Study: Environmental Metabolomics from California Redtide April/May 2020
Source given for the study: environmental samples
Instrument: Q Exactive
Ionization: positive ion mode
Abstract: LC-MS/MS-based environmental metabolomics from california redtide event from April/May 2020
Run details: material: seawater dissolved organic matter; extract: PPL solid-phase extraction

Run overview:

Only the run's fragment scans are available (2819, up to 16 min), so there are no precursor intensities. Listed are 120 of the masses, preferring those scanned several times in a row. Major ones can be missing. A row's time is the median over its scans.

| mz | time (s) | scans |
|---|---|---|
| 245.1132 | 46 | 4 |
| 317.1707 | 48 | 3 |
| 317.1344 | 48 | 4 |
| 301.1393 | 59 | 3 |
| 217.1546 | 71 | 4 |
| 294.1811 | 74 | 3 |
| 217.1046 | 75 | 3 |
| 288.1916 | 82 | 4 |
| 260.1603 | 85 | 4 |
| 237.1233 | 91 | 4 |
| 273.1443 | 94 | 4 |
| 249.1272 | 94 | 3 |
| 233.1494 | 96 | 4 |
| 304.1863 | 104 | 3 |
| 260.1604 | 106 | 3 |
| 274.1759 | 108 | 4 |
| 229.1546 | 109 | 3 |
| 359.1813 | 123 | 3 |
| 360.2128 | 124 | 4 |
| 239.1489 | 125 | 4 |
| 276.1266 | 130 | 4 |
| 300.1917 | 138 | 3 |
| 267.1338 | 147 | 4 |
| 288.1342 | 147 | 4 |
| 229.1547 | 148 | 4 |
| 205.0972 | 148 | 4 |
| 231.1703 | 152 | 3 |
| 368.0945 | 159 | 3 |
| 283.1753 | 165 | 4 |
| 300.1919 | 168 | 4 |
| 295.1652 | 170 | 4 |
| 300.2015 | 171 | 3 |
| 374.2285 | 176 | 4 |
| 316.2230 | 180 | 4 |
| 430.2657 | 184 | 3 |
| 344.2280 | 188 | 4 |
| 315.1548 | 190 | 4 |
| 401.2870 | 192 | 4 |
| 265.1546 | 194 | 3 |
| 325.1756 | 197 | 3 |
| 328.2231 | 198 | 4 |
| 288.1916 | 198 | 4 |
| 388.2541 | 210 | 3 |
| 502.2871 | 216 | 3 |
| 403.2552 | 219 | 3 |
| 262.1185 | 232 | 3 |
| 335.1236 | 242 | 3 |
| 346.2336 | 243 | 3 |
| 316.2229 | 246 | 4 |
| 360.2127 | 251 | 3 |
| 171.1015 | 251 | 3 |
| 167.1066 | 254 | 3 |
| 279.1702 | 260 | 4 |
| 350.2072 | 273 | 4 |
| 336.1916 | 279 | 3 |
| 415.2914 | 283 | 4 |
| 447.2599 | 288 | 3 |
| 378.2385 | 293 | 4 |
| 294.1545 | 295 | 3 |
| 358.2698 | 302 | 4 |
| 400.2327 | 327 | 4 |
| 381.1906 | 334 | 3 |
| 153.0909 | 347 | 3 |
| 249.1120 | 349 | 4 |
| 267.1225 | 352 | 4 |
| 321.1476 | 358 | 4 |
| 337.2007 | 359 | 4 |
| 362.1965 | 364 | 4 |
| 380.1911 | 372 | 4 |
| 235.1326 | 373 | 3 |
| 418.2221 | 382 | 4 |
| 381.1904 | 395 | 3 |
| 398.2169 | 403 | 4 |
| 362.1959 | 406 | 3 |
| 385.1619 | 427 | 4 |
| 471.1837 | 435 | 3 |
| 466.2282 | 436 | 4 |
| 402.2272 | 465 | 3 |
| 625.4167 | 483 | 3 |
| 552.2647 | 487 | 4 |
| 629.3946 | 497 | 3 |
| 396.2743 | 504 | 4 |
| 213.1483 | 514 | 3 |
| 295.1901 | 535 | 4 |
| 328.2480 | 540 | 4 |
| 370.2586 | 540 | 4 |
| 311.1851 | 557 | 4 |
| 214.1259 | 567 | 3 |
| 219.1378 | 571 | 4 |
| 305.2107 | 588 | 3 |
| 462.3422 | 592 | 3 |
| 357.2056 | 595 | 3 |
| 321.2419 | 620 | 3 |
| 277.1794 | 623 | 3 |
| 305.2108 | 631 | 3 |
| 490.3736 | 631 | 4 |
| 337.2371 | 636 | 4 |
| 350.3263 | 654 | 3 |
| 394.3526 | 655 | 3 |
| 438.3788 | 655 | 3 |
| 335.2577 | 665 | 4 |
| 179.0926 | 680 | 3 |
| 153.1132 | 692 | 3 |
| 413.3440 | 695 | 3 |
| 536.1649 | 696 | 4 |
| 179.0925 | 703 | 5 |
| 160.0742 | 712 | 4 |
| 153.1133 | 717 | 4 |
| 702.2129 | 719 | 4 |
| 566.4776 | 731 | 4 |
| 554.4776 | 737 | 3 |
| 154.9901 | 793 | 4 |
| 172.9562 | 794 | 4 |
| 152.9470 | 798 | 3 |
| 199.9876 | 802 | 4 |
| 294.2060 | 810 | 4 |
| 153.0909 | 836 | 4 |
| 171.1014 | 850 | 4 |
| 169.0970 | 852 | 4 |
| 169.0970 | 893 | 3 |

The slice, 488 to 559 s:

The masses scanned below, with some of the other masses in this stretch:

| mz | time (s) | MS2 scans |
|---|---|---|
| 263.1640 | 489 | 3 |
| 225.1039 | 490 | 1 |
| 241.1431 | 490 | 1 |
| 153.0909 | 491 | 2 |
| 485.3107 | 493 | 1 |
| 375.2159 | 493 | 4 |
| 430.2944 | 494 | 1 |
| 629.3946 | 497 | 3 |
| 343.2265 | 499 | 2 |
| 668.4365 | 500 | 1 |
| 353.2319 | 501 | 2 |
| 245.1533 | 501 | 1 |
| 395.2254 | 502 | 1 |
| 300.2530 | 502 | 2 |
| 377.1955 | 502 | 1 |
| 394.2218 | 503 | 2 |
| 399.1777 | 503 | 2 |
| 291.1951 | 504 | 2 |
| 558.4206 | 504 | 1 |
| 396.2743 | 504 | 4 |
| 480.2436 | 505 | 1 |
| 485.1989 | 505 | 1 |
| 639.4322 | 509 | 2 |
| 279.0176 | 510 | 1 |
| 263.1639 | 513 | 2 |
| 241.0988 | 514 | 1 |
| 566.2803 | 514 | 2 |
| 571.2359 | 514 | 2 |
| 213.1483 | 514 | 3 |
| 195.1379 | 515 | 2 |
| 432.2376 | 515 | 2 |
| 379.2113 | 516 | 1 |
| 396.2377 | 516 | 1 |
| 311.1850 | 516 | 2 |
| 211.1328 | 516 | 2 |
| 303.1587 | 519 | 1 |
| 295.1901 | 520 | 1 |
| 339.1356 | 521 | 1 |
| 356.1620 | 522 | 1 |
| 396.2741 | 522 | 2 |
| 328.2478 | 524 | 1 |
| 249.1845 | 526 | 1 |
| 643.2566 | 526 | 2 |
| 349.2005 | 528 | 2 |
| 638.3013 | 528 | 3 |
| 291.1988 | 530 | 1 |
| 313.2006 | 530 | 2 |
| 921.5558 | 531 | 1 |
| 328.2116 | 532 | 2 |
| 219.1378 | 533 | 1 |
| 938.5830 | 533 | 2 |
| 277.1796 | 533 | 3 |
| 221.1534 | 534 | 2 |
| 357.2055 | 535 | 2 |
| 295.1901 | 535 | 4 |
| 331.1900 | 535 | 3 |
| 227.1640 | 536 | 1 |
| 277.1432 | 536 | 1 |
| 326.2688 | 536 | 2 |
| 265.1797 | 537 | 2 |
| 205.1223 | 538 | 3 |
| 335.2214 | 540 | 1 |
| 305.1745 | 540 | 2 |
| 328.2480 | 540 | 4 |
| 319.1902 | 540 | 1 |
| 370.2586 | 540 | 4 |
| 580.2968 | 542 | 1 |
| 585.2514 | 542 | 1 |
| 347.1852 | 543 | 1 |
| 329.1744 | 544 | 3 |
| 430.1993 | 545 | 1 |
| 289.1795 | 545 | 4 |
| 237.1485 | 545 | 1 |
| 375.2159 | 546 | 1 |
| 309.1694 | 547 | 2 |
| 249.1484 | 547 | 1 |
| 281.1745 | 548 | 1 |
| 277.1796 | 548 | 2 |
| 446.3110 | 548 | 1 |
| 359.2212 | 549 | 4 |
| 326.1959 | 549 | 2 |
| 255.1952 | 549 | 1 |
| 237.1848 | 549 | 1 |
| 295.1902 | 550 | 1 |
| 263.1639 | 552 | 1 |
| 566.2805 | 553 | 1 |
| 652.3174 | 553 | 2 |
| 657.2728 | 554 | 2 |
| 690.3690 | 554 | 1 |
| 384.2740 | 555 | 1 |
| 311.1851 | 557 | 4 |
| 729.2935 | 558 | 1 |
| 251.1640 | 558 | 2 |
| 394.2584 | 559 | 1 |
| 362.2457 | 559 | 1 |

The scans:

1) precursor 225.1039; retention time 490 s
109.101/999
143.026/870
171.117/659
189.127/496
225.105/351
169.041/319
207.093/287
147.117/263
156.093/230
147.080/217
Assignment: Likely formula C13H17ClO ([M+H]+, ion C13H18ClO+). (p = 0.79).
Peak assignments:
  225.105 precursor
  207.093 C13H16Cl+ loss of H2O
  189.127 C13H17O+ loss of HCl
  171.117 C13H15+
  169.041 C9H10ClO+ loss of C4H8
  147.117 C11H15+ loss of C2H3ClO
  147.080 C10H11O+ loss of C3H7Cl
  143.026 C7H8ClO+ loss of C6H10
  109.101 C8H13+ loss of C5H5ClO

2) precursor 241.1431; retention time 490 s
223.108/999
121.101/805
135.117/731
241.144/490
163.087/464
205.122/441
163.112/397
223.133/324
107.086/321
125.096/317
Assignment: Likely formula C13H20O4 ([M+H]+, ion C13H21O4+). (p = 0.79).
Peak assignments:
  241.144 precursor
  223.133 C13H19O3+ loss of H2O
  205.122 C13H17O2+ loss of 2 H2O
  163.112 C11H15O+ loss of C2H6O3
  135.117 C10H15+ loss of C3H6O4
  125.096 C8H13O+ loss of C5H8O3
  107.086 C8H11+ loss of C5H10O4

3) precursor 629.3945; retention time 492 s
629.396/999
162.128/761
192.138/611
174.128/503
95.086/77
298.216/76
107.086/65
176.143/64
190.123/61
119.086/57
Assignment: By mass alone: 174.128 C12H16N+, 162.128 C11H16N+, 119.086 C9H11+, 107.086 C8H11+, 95.086 C7H11+. Tentative formulas, best first: C39H53N2O5+, score 0.44. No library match.

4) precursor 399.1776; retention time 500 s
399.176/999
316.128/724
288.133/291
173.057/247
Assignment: Tentative composition C21H28NaO6+. (p = 0.62).
Peak assignments:
  399.176 precursor
  316.128 C16H21NaO5+•
  288.133 C15H21NaO4+•
  173.057 C9H10NaO2+

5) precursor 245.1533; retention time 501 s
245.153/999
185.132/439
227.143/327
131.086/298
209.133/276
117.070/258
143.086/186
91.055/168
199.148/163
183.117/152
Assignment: Mass differences fit H2O to 227.143, 2 H2O to 209.133, CH2O2 to 199.148, C2H4O2 to 185.132. By mass alone: 143.086 C11H11+, 117.070 C9H9+, 91.055 C7H7+. No formula scored well. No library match.

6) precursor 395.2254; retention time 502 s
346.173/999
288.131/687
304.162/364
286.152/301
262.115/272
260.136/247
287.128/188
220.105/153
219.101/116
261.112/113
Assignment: Tentative composition C21H32NO6+. What was isolated is the M+1 isotope of that ion.

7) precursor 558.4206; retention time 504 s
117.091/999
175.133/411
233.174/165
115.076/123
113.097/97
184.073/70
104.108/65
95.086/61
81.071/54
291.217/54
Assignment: Tentatively PPG (9), CC(O)COC(C)COC(C)COC(C)COC(C)COC(C)COC(C)COC(C)COC(C)CO (C27H56O10, [M+NH4]+). (p = 0.64).
Ranked candidates for C27H56O10 [M+NH4]+:
  PPG (9), CC(O)COC(C)COC(C)COC(C)COC(C)COC(C)COC(C)COC(C)COC(C)CO (0.64)
  other (0.36)
Peak assignments:
  291.217 C15H31O5+
  233.174 C12H25O4+
  175.133 C9H19O3+
  117.091 C6H13O2+
  115.076 C6H11O2+
  113.097 C7H13O+
  95.086 C7H11+
  81.071 C6H9+

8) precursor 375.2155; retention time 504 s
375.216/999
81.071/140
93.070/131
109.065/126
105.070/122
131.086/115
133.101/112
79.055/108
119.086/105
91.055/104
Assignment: Tentative composition C20H32NaO5+. Another ion of the same compound would help confirm this. (p = 0.82).
Peak assignments:
  375.216 precursor
  119.086 C9H11+
  109.065 C7H9O+
  105.070 C8H9+
  93.070 C7H9+
  91.055 C7H7+
  81.071 C6H9+
  79.055 C6H7+

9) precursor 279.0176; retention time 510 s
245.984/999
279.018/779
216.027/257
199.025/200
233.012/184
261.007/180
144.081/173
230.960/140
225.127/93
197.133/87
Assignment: Likely formula C10H14O3S3 ([M+H]+, ion C10H15O3S3+). (p = 0.75).
Peak assignments:
  279.018 precursor
  261.007 C10H13O2S3+ loss of H2O
  245.984 C9H10O2S3+•
  233.012 C9H13OS3+ loss of CH2O2
  230.960 C8H7O2S3+
  216.027 C9H12O2S2+•
  199.025 C9H11OS2+ loss of CH4O2S

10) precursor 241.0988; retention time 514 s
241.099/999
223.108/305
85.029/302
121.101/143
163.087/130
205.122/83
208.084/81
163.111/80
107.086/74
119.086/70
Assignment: Mass differences fit HCl to 205.122. By mass alone: 163.111 C11H15O+, 119.086 C9H11+, 107.086 C8H11+, 85.029 C4H5O2+. No formula scored well. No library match.

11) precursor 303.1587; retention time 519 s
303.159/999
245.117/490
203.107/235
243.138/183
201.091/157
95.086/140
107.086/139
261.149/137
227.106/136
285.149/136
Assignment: Composition C18H23O4+; not identified further. This scan alone may not settle the call. (p = 0.97).
Peak assignments:
  303.159 precursor
  285.149 C18H21O3+ loss of H2O
  261.149 C16H21O3+ loss of C2H2O
  245.117 C15H17O3+ loss of C3H6O
  243.138 C16H19O2+ loss of C2H4O2
  227.106 C15H15O2+ loss of C3H8O2
  203.107 C13H15O2+ loss of C5H8O2
  201.091 C13H13O2+ loss of C5H10O2
  107.086 C8H11+ loss of C10H12O4
  95.086 C7H11+

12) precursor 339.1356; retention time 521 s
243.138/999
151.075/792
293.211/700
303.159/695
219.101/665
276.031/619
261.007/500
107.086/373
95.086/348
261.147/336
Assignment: Tentative composition C18H24ClO4+. Another ion of the same compound would help confirm this. (p = 0.74).
Peak assignments:
  303.159 C18H23O4+ loss of HCl
  243.138 C16H19O2+ loss of C2H5ClO2
  219.101 C13H15O3+ loss of C5H9ClO
  151.075 C9H11O2+ loss of C9H13ClO2
  107.086 C8H11+
  95.086 C7H11+

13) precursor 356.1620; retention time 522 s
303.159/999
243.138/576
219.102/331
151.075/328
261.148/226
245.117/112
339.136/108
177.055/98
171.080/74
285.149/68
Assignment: Tentative composition C18H27ClNO4+. (p = 0.76).
Peak assignments:
  339.136 C18H24ClO4+ loss of NH3
  261.148 C16H21O3+ loss of C2H6ClNO
  245.117 C15H17O3+
  243.138 C16H19O2+
  219.102 C13H15O3+ loss of C5H12ClNO
  177.055 C10H9O3+ loss of C8H18ClNO
  171.080 C12H11O+
  151.075 C9H11O2+

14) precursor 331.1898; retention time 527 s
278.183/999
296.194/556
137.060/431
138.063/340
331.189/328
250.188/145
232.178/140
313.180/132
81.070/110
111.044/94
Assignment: Composition C20H27O4+; not identified further. Some main peaks are unassigned, so the spectrum may be mixed.

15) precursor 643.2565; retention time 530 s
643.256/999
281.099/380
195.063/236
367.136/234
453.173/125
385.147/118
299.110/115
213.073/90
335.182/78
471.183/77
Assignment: Tentatively CC(O)CC(=O)OC(C)CC(=O)OC(C)CC(=O)OC(C)CC(=O)OC(C)CC(=O)OC(C)CC(=O)OC(C)CC(=O)O (C28H44O15, [M+Na]+). (p = 0.53).
Ranked candidates for C28H44O15 [M+Na]+:
  CC(O)CC(=O)OC(C)CC(=O)OC(C)CC(=O)OC(C)CC(=O)OC(C)CC(=O)OC(C)CC(=O)OC(C)CC(=O)O (0.53)
  other (0.47)
Peak assignments:
  643.256 precursor
  471.183 C20H32NaO11+ loss of C8H12O4
  453.173 C20H30NaO10+ loss of C8H14O5
  385.147 C16H26NaO9+
  367.136 C16H24NaO8+
  335.182 C17H28NaO5+
  299.110 C12H20NaO7+
  281.099 C12H18NaO6+
  213.073 C8H14NaO5+
  195.063 C8H12NaO4+

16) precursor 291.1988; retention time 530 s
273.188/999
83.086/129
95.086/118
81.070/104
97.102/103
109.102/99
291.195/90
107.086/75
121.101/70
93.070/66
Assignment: Mass differences fit H2O to 273.188. Tentative formulas, best first: C15H31O3S+, score 0.71. Top candidate: [M+H]+ of C15H30O3S. If C15H31O3S+: fragment formulas: 273.188 C15H29O2S+, 109.102 C8H13+, 107.086 C8H11+, 97.102 C7H13+, 95.086 C7H11+, 93.070 C7H9+, 83.086 C6H11+, 81.070 C6H9+. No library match.

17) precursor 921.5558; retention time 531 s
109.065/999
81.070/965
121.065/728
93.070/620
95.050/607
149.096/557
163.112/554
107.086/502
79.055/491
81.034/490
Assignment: Tentative composition C50H81O15+. (p = 0.55).
Peak assignments:
  163.112 C11H15O+
  149.096 C10H13O+
  121.065 C8H9O+
  109.065 C7H9O+
  107.086 C8H11+
  95.050 C6H7O+
  93.070 C7H9+
  81.070 C6H9+
  81.034 C5H5O+
  79.055 C6H7+

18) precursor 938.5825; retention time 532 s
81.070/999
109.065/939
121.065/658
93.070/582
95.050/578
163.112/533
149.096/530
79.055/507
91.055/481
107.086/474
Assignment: Likely formula C50H80O15 ([M+NH4]+, ion C50H84NO15+). (p = 0.82).
Peak assignments:
  163.112 C11H15O+
  149.096 C10H13O+
  121.065 C8H9O+
  109.065 C7H9O+
  107.086 C8H11+
  95.050 C6H7O+
  93.070 C7H9+
  91.055 C7H7+
  81.070 C6H9+
  79.055 C6H7+

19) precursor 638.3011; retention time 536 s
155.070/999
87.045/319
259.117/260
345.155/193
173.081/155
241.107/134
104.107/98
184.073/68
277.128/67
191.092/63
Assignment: Elutes with scan 15, and the two masses fit one molecule, C28H44O15, as [M+Na]+ there and [M+NH4]+ here. [M+NH4]+ of C28H44O15, probably CC(O)CC(=O)OC(C)CC(=O)OC(C)CC(=O)OC(C)CC(=O)OC(C)CC(=O)OC(C)CC(=O)OC(C)CC(=O)O. (p = 0.72).
Ranked candidates for C28H44O15 [M+NH4]+:
  CC(O)CC(=O)OC(C)CC(=O)OC(C)CC(=O)OC(C)CC(=O)OC(C)CC(=O)OC(C)CC(=O)OC(C)CC(=O)O (0.72)
  other (0.28)
Peak assignments:
  345.155 C16H25O8+
  277.128 C12H21O7+
  259.117 C12H19O6+
  241.107 C12H17O5+
  191.092 C8H15O5+
  173.081 C8H13O4+
  155.070 C8H11O3+
  87.045 C4H7O2+

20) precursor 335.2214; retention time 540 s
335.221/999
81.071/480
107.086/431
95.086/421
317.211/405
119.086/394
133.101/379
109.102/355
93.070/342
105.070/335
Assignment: Tentative composition C18H32NaO4+. (p = 0.64).
Peak assignments:
  335.221 precursor
  119.086 C9H11+
  109.102 C8H13+
  107.086 C8H11+
  105.070 C8H9+
  95.086 C7H11+
  93.070 C7H9+
  81.071 C6H9+

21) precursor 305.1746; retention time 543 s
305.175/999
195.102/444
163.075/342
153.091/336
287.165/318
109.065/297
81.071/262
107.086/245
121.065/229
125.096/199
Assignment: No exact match. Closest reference: 12,15-dihydroxy-7-methyl-8-oxabicyclo[11.3.0]hexadeca-2,10-dien-9-one, CC1CCCC=CC2CC(O)CC2C(O)C=CC(=O)O1 ([M+H-H2O]+ 263.1642), shifted by +42.0106 (+C2H2O). That gives C18H25O4+. Treat the relationship as a lead only.
Peak assignments:
  305.175 precursor
  287.165 C18H23O3+ loss of H2O
  163.075 C10H11O2+ loss of C8H14O2
  125.096 C8H13O+ loss of C10H12O3
  121.065 C8H9O+ loss of C10H16O3
  109.065 C7H9O+ loss of C11H16O3
  107.086 C8H11+ loss of C10H14O4
  81.071 C6H9+

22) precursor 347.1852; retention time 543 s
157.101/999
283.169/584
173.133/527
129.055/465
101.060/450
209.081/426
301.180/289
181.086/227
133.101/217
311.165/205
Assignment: Composition C20H27O5+; not identified further. (p = 1.00).
Peak assignments:
  311.165 C20H23O3+ loss of 2 H2O
  301.180 C19H25O3+ loss of CH2O2
  283.169 C19H23O2+ loss of CH2O2 + H2O
  209.081 C11H13O4+ loss of C9H14O
  181.086 C10H13O3+ loss of C10H14O2
  173.133 C13H17+ loss of C7H10O5
  157.101 C12H13+ loss of C8H14O5
  129.055 C6H9O3+
  101.060 C5H9O2+

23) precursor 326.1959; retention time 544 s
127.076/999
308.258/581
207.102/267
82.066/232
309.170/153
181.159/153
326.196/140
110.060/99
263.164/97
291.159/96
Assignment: Composition C17H28NO5+; not identified further. (p = 0.93).
Peak assignments:
  326.196 precursor
  309.170 C17H25O5+ loss of NH3
  291.159 C17H23O4+ loss of H2O + NH3
  263.164 C16H23O3+ loss of CH5NO2
  207.102 C12H15O3+ loss of C5H13NO2
  181.159 C12H21O+ loss of C5H7NO4
  127.076 C7H11O2+ loss of C10H17NO3

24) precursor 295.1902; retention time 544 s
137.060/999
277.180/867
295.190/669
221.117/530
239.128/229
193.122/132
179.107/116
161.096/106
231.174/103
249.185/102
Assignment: Likely formula C17H26O4 ([M+H]+, ion C17H27O4+). (p = 0.97).
Ranked candidates for C17H26O4 [M+H]+:
  CC(C)(C)C1=CC(O)(CCC(=O)O)C=C(C(C)(C)C)C1=O (0.15)
  other (0.85)
Peak assignments:
  295.190 precursor
  277.180 C17H25O3+ loss of H2O
  249.185 C16H25O2+ loss of CH2O2
  239.128 C13H19O4+ loss of C4H8
  231.174 C16H23O+ loss of CH2O2 + H2O
  221.117 C13H17O3+ loss of C4H10O
  193.122 C12H17O2+ loss of C5H10O2
  179.107 C11H15O2+ loss of C6H12O2
  161.096 C11H13O+ loss of C6H14O3
  137.060 C8H9O2+ loss of C9H18O2

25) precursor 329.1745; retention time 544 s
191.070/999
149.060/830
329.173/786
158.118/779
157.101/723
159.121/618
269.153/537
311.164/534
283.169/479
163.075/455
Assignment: Composition C20H25O4+; not identified further. (p = 1.00).
Ranked candidates for C20H24O4 [M+H]+:
  Crocetin, CC(C=CC=C(C)C(=O)O)=CC=CC=C(C)C=CC=C(C)C(=O)O (0.24)
  other (0.76)
Peak assignments:
  329.173 precursor
  311.164 C20H23O3+ loss of H2O
  283.169 C19H23O2+ loss of CH2O2
  269.153 C18H21O2+ loss of C2H4O2
  191.070 C11H11O3+ loss of C9H14O
  163.075 C10H11O2+ loss of C10H14O2
  157.101 C12H13+ loss of C8H12O4
  149.060 C9H9O2+ loss of C11H16O2

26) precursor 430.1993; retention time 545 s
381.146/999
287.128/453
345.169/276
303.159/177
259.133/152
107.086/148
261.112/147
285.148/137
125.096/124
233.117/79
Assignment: Tentative composition C21H33ClNO6+. (p = 0.59).
Peak assignments:
  381.146 C20H26ClO5+
  345.169 C17H28ClNO4+•
  303.159 C18H23O4+
  287.128 C14H22ClNO3+•
  285.148 C18H21O3+
  233.117 C14H17O3+ loss of C7H16ClNO3
  125.096 C8H13O+
  107.086 C8H11+

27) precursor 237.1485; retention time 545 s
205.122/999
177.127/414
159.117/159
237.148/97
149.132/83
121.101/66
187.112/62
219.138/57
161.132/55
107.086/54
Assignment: Likely formula C14H20O3 ([M+H]+, ion C14H21O3+). (p = 0.91).
Peak assignments:
  237.148 precursor
  219.138 C14H19O2+ loss of H2O
  205.122 C13H17O2+ loss of CH4O
  187.112 C13H15O+
  177.127 C12H17O+ loss of C2H4O2
  161.132 C12H17+ loss of C2H4O3
  159.117 C12H15+ loss of C2H6O3
  149.132 C11H17+ loss of C3H4O3
  107.086 C8H11+ loss of C6H10O3

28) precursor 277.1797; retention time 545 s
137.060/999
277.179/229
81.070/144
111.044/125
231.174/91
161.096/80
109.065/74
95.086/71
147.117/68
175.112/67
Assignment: Composition C17H25O3+; not identified further. (p = 1.00).
Peak assignments:
  277.179 precursor
  231.174 C16H23O+ loss of CH2O2
  175.112 C12H15O+ loss of C5H10O2
  161.096 C11H13O+ loss of C6H12O2
  147.117 C11H15+ loss of C6H10O3
  137.060 C8H9O2+ loss of C9H16O
  111.044 C6H7O2+ loss of C11H18O
  109.065 C7H9O+ loss of C10H16O2
  95.086 C7H11+ loss of C10H14O3
  81.070 C6H9+ loss of C11H16O3

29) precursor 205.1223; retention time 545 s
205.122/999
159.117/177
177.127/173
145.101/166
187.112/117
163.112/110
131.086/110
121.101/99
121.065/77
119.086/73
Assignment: Composition C13H17O2+; not identified further. (p = 1.00).
Peak assignments:
  205.122 precursor
  187.112 C13H15O+ loss of H2O
  177.127 C12H17O+ loss of CO
  163.112 C11H15O+ loss of C2H2O
  159.117 C12H15+ loss of CH2O2
  121.065 C8H9O+ loss of C5H8O
  119.086 C9H11+ loss of C4H6O2

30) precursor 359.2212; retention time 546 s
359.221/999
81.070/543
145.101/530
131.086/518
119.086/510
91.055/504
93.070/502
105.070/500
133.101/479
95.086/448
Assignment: Likely formula C22H30O4 ([M+H]+, ion C22H31O4+). (p = 0.90).
Peak assignments:
  359.221 precursor
  119.086 C9H11+
  105.070 C8H9+
  95.086 C7H11+
  93.070 C7H9+
  91.055 C7H7+
  81.070 C6H9+

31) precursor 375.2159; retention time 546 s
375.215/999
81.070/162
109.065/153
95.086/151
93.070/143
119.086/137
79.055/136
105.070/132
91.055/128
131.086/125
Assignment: Composition C22H31O5+; not identified further. (p = 0.99).
Peak assignments:
  375.215 precursor
  119.086 C9H11+
  109.065 C7H9O+
  105.070 C8H9+
  95.086 C7H11+
  93.070 C7H9+
  91.055 C7H7+
  81.070 C6H9+
  79.055 C6H7+

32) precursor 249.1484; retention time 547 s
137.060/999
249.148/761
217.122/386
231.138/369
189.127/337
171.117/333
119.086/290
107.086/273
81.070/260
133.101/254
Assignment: Composition C15H21O3+; not identified further. (p = 1.00).
Peak assignments:
  249.148 precursor
  231.138 C15H19O2+ loss of H2O
  217.122 C14H17O2+ loss of CH4O
  189.127 C13H17O+ loss of C2H4O2
  171.117 C13H15+ loss of C2H6O3
  137.060 C8H9O2+ loss of C7H12O
  119.086 C9H11+ loss of C6H10O3
  107.086 C8H11+ loss of C7H10O3
  81.070 C6H9+ loss of C9H12O3

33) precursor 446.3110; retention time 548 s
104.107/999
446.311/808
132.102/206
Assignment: Tentative composition C23H44NO7+. (p = 0.51).
Peak assignments:
  446.311 precursor
  132.102 C6H14NO2+
  104.107 C5H14NO+

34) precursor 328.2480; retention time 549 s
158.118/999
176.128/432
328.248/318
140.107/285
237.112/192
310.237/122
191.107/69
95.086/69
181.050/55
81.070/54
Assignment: [M+H]+ of C18H33NO4; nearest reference CC(C)CC1NC(=O)CCCCCCCC(C)OC(=O)CC1O, or a close isomer.
Peak assignments:
  328.248 precursor
  310.237 C18H32NO3+ loss of H2O
  176.128 C8H18NO3+ loss of C10H16O
  158.118 C8H16NO2+ loss of C10H18O2
  140.107 C8H14NO+ loss of C10H20O3

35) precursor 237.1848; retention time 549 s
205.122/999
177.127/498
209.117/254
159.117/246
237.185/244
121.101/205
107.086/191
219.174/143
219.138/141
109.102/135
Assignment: Composition C15H25O2+; not identified further. (p = 1.00).
Peak assignments:
  237.185 precursor
  219.174 C15H23O+ loss of H2O
  177.127 C12H17O+ loss of C3H8O
  159.117 C12H15+
  109.102 C8H13+ loss of C7H12O2
  107.086 C8H11+ loss of C7H14O2

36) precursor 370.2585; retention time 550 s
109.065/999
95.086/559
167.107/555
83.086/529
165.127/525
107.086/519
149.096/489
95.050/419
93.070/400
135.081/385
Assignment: Likely formula C20H32O5 ([M+NH4]+, ion C20H36NO5+). (p = 0.93).
Peak assignments:
  167.107 C10H15O2+
  165.127 C11H17O+
  149.096 C10H13O+
  135.081 C9H11O+
  109.065 C7H9O+
  107.086 C8H11+
  95.086 C7H11+
  95.050 C6H7O+
  93.070 C7H9+
  83.086 C6H11+

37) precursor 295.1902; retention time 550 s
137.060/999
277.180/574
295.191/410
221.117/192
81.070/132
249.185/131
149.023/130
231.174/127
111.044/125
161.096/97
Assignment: Likely formula C17H26O4 ([M+H]+, ion C17H27O4+). (p = 0.83).
Peak assignments:
  295.191 precursor
  277.180 C17H25O3+ loss of H2O
  249.185 C16H25O2+ loss of CH2O2
  231.174 C16H23O+ loss of CH2O2 + H2O
  221.117 C13H17O3+ loss of C4H10O
  161.096 C11H13O+ loss of C6H14O3
  149.023 C8H5O3+
  137.060 C8H9O2+ loss of C9H18O2
  111.044 C6H7O2+ loss of C11H20O2
  81.070 C6H9+

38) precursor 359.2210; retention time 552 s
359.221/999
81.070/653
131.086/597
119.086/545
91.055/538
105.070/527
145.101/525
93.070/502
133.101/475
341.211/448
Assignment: Likely formula C22H30O4 ([M+H]+, ion C22H31O4+). (p = 0.95).
Ranked candidates for C22H30O4 [M+H]+:
  Canrenoic acid, CC12CCC(=O)C=C1C=CC1C2CCC2(C)C1CCC2(O)CCC(=O)O (0.24)
  13-epi-13-J4-NeuroP, CCC1C(=O)C=CC1C=CC(O)CC=CCC=CCC=CCCC(=O)O (0.04)
  other (0.72)
Peak assignments:
  359.221 precursor
  341.211 C22H29O3+ loss of H2O
  119.086 C9H11+
  105.070 C8H9+
  93.070 C7H9+
  91.055 C7H7+
  81.070 C6H9+

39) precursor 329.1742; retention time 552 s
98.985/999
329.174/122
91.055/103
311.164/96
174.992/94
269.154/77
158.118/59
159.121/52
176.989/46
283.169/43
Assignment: Composition C20H25O4+; not identified further. This scan alone may not settle the call. Some main peaks are unassigned, so the spectrum may be mixed.

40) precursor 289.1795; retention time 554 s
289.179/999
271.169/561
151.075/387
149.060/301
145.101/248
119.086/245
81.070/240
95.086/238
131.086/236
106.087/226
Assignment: Composition C18H25O3+; not identified further. (p = 1.00).
Peak assignments:
  289.179 precursor
  271.169 C18H23O2+ loss of H2O
  151.075 C9H11O2+ loss of C9H14O
  149.060 C9H9O2+ loss of C9H16O
  119.086 C9H11+ loss of C9H14O3
  95.086 C7H11+ loss of C11H14O3
  81.070 C6H9+

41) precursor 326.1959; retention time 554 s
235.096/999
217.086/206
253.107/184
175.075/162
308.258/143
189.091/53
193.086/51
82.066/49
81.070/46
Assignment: Tentative composition C17H28NO5+. Some main peaks are unassigned, so the spectrum may be mixed.

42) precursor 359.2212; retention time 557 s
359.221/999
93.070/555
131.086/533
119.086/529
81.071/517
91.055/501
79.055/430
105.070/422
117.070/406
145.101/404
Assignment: Composition C22H31O4+; not identified further. (p = 1.00).
Peak assignments:
  359.221 precursor
  119.086 C9H11+
  117.070 C9H9+
  105.070 C8H9+
  93.070 C7H9+
  91.055 C7H7+
  81.071 C6H9+
  79.055 C6H7+

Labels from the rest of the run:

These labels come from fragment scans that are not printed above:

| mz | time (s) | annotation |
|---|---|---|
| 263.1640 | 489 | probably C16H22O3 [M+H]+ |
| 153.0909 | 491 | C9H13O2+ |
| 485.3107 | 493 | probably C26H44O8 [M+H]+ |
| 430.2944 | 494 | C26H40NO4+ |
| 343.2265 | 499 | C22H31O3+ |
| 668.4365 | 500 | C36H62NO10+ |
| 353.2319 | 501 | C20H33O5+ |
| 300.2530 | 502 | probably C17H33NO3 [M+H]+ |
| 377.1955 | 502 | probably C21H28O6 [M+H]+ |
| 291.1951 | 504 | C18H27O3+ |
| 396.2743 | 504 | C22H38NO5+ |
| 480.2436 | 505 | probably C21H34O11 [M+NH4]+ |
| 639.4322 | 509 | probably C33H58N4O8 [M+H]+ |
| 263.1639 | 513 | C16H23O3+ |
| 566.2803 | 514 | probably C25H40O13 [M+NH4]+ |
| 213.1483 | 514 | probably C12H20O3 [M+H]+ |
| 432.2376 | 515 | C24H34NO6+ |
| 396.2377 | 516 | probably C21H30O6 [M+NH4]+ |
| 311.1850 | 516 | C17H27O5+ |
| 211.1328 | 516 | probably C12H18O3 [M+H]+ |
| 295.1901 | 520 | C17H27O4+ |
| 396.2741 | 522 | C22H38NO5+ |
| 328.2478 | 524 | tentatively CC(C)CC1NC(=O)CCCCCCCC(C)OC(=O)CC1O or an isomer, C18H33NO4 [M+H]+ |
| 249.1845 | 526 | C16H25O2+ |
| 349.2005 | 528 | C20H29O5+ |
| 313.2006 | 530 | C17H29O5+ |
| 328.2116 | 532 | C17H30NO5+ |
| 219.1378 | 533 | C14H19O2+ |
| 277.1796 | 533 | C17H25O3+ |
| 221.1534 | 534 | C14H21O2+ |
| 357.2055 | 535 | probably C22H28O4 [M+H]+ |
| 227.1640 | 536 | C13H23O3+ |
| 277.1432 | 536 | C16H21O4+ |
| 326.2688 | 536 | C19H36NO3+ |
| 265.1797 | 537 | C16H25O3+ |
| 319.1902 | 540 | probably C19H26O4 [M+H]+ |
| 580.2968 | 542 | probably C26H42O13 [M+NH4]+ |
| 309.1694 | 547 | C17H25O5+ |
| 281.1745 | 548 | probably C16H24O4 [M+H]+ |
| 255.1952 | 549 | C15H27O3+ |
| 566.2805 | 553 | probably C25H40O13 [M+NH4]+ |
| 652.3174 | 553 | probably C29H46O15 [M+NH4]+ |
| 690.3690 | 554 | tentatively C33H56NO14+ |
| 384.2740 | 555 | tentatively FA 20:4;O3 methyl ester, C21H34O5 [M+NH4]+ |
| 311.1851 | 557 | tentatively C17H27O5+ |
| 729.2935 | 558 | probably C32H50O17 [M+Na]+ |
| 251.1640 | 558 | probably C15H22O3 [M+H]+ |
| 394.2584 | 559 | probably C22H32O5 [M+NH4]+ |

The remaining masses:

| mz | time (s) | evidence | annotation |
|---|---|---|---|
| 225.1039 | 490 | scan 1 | probably C13H17ClO [M+H]+ |
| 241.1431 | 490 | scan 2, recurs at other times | probably C13H20O4 [M+H]+ (perhaps background, or a peak's tail) |
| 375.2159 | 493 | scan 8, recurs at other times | tentatively C20H32NaO5+ (perhaps background, or a peak's tail) |
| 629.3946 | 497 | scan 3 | unknown |
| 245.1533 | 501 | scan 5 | unknown |
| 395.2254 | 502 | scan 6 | perhaps an isotope peak of C21H32NO6+ |
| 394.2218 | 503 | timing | probably [M+NH4]+ of the molecule that gives 377.1955 (C21H28O6) |
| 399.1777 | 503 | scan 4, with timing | probably [M+Na]+ of the molecule that gives 377.1955 (C21H28O6) |
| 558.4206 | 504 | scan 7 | tentatively PPG (9), C27H56O10 [M+NH4]+, usually a lab contaminant |
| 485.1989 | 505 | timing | probably [M+Na]+ of the molecule that gives 480.2436 (C21H34O11) |
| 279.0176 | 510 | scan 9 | probably C10H14O3S3 [M+H]+ |
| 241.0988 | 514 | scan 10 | unknown |
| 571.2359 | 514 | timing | probably [M+Na]+ of the molecule that gives 566.2803 (C25H40O13) |
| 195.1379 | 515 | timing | probably [M+H-H2O]+ of the molecule that gives 213.1483 (C12H20O3) |
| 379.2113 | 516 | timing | probably [M+H]+ of the molecule that gives 396.2377 (C21H30O6) |
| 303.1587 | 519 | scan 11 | probably C18H23O4+ |
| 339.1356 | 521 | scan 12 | tentatively C18H24ClO4+ |
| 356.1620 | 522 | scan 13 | tentatively C18H27ClNO4+ |
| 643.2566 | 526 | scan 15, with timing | probably [M+Na]+ of the molecule that gives 638.3013 (C28H44O15), usually a lab contaminant |
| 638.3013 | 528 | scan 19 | likely CC(O)CC(=O)OC(C)CC(=O)OC(C)CC(=O)OC(C)CC(=O)OC(C)CC(=O)OC(C)CC(=O)OC(C)CC(=O)O, C28H44O15 [M+NH4]+, usually a lab contaminant |
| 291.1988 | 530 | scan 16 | unknown |
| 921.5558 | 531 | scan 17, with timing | probably [M+H]+ of the molecule that gives 938.5830 (C50H80O15) |
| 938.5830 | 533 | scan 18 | probably C50H80O15 [M+NH4]+ |
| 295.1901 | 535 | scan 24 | probably C17H26O4 [M+H]+ |
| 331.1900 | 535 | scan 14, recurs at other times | probably C20H27O4+ (the spectrum may be mixed) (perhaps background, or a peak's tail) |
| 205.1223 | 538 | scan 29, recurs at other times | C13H17O2+ (perhaps background, or a peak's tail) |
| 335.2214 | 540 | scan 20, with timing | tentatively C18H32NaO4+, though it may just be [M+H-H2O]+ of the molecule that gives 370.2586 (C20H32O5) |
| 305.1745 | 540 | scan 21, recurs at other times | C18H25O4+ (perhaps background, or a peak's tail) |
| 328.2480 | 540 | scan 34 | tentatively CC(C)CC1NC(=O)CCCCCCCC(C)OC(=O)CC1O or an isomer, C18H33NO4 [M+H]+ |
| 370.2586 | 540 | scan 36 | probably C20H32O5 [M+NH4]+ |
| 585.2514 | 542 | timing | probably [M+Na]+ of the molecule that gives 580.2968 (C26H42O13) |
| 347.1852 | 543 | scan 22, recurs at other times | C20H27O5+ (perhaps background, or a peak's tail) |
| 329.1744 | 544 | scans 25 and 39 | C20H25O4+ |
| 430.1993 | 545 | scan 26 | tentatively C21H33ClNO6+ |
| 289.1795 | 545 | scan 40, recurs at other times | C18H25O3+ (perhaps background, or a peak's tail) |
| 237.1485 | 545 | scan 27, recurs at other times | probably C14H20O3 [M+H]+ (perhaps background, or a peak's tail) |
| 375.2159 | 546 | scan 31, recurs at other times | C22H31O5+ (perhaps background, or a peak's tail) |
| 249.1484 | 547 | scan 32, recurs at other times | C15H21O3+ (perhaps background, or a peak's tail) |
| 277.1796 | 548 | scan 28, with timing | probably [M+H-H2O]+ of the molecule that gives 295.1902 (C17H26O4) |
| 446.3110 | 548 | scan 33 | tentatively C23H44NO7+ |
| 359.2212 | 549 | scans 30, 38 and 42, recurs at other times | probably C22H30O4 [M+H]+ (perhaps background, or a peak's tail) |
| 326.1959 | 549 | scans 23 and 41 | C17H28NO5+ |
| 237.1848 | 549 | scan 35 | C15H25O2+ |
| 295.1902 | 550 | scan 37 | probably C17H26O4 [M+H]+ |
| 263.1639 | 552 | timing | probably [M+H-H2O]+ of the molecule that gives 281.1745 (C16H24O4) |
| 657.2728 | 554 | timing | probably [M+Na]+ of the molecule that gives 652.3174 (C29H46O15) |
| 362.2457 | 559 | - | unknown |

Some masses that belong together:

- At 502 s, 3 masses probably come from one molecule, C21H28O6: 377.1955 [M+H]+, 399.1777 [M+Na]+ and 394.2218 [M+NH4]+.
- At 505 s, 2 masses probably come from one molecule, C21H34O11: 480.2436 [M+NH4]+ and 485.1989 [M+Na]+.
- At 514 s, 2 masses probably come from one molecule, C25H40O13: 566.2803 [M+NH4]+ and 571.2359 [M+Na]+.
- At 514 s, 2 masses probably come from one molecule, C12H20O3: 213.1483 [M+H]+ and 195.1379 [M+H-H2O]+.
- At 516 s, 2 masses probably come from one molecule, C21H30O6: 396.2377 [M+NH4]+ and 379.2113 [M+H]+.
- At 528 s, 2 masses probably come from one molecule, likely CC(O)CC(=O)OC(C)CC(=O)OC(C)CC(=O)OC(C)CC(=O)OC(C)CC(=O)OC(C)CC(=O)OC(C)CC(=O)O (C28H44O15), usually a lab contaminant: 638.3013 [M+NH4]+ and 643.2566 [M+Na]+.
- At 533 s, 2 masses probably come from one molecule, C50H80O15: 938.5830 [M+NH4]+ and 921.5558 [M+H]+.
- At 542 s, 2 masses probably come from one molecule, C26H42O13: 580.2968 [M+NH4]+ and 585.2514 [M+Na]+.
- At 548 s, 2 masses probably come from one molecule, C16H24O4: 281.1745 [M+H]+ and 263.1639 [M+H-H2O]+.
- At 550 s, 2 masses probably come from one molecule, C17H26O4: 295.1902 [M+H]+ and 277.1796 [M+H-H2O]+.
- At 553 s, 2 masses probably come from one molecule, C29H46O15: 652.3174 [M+NH4]+ and 657.2728 [M+Na]+.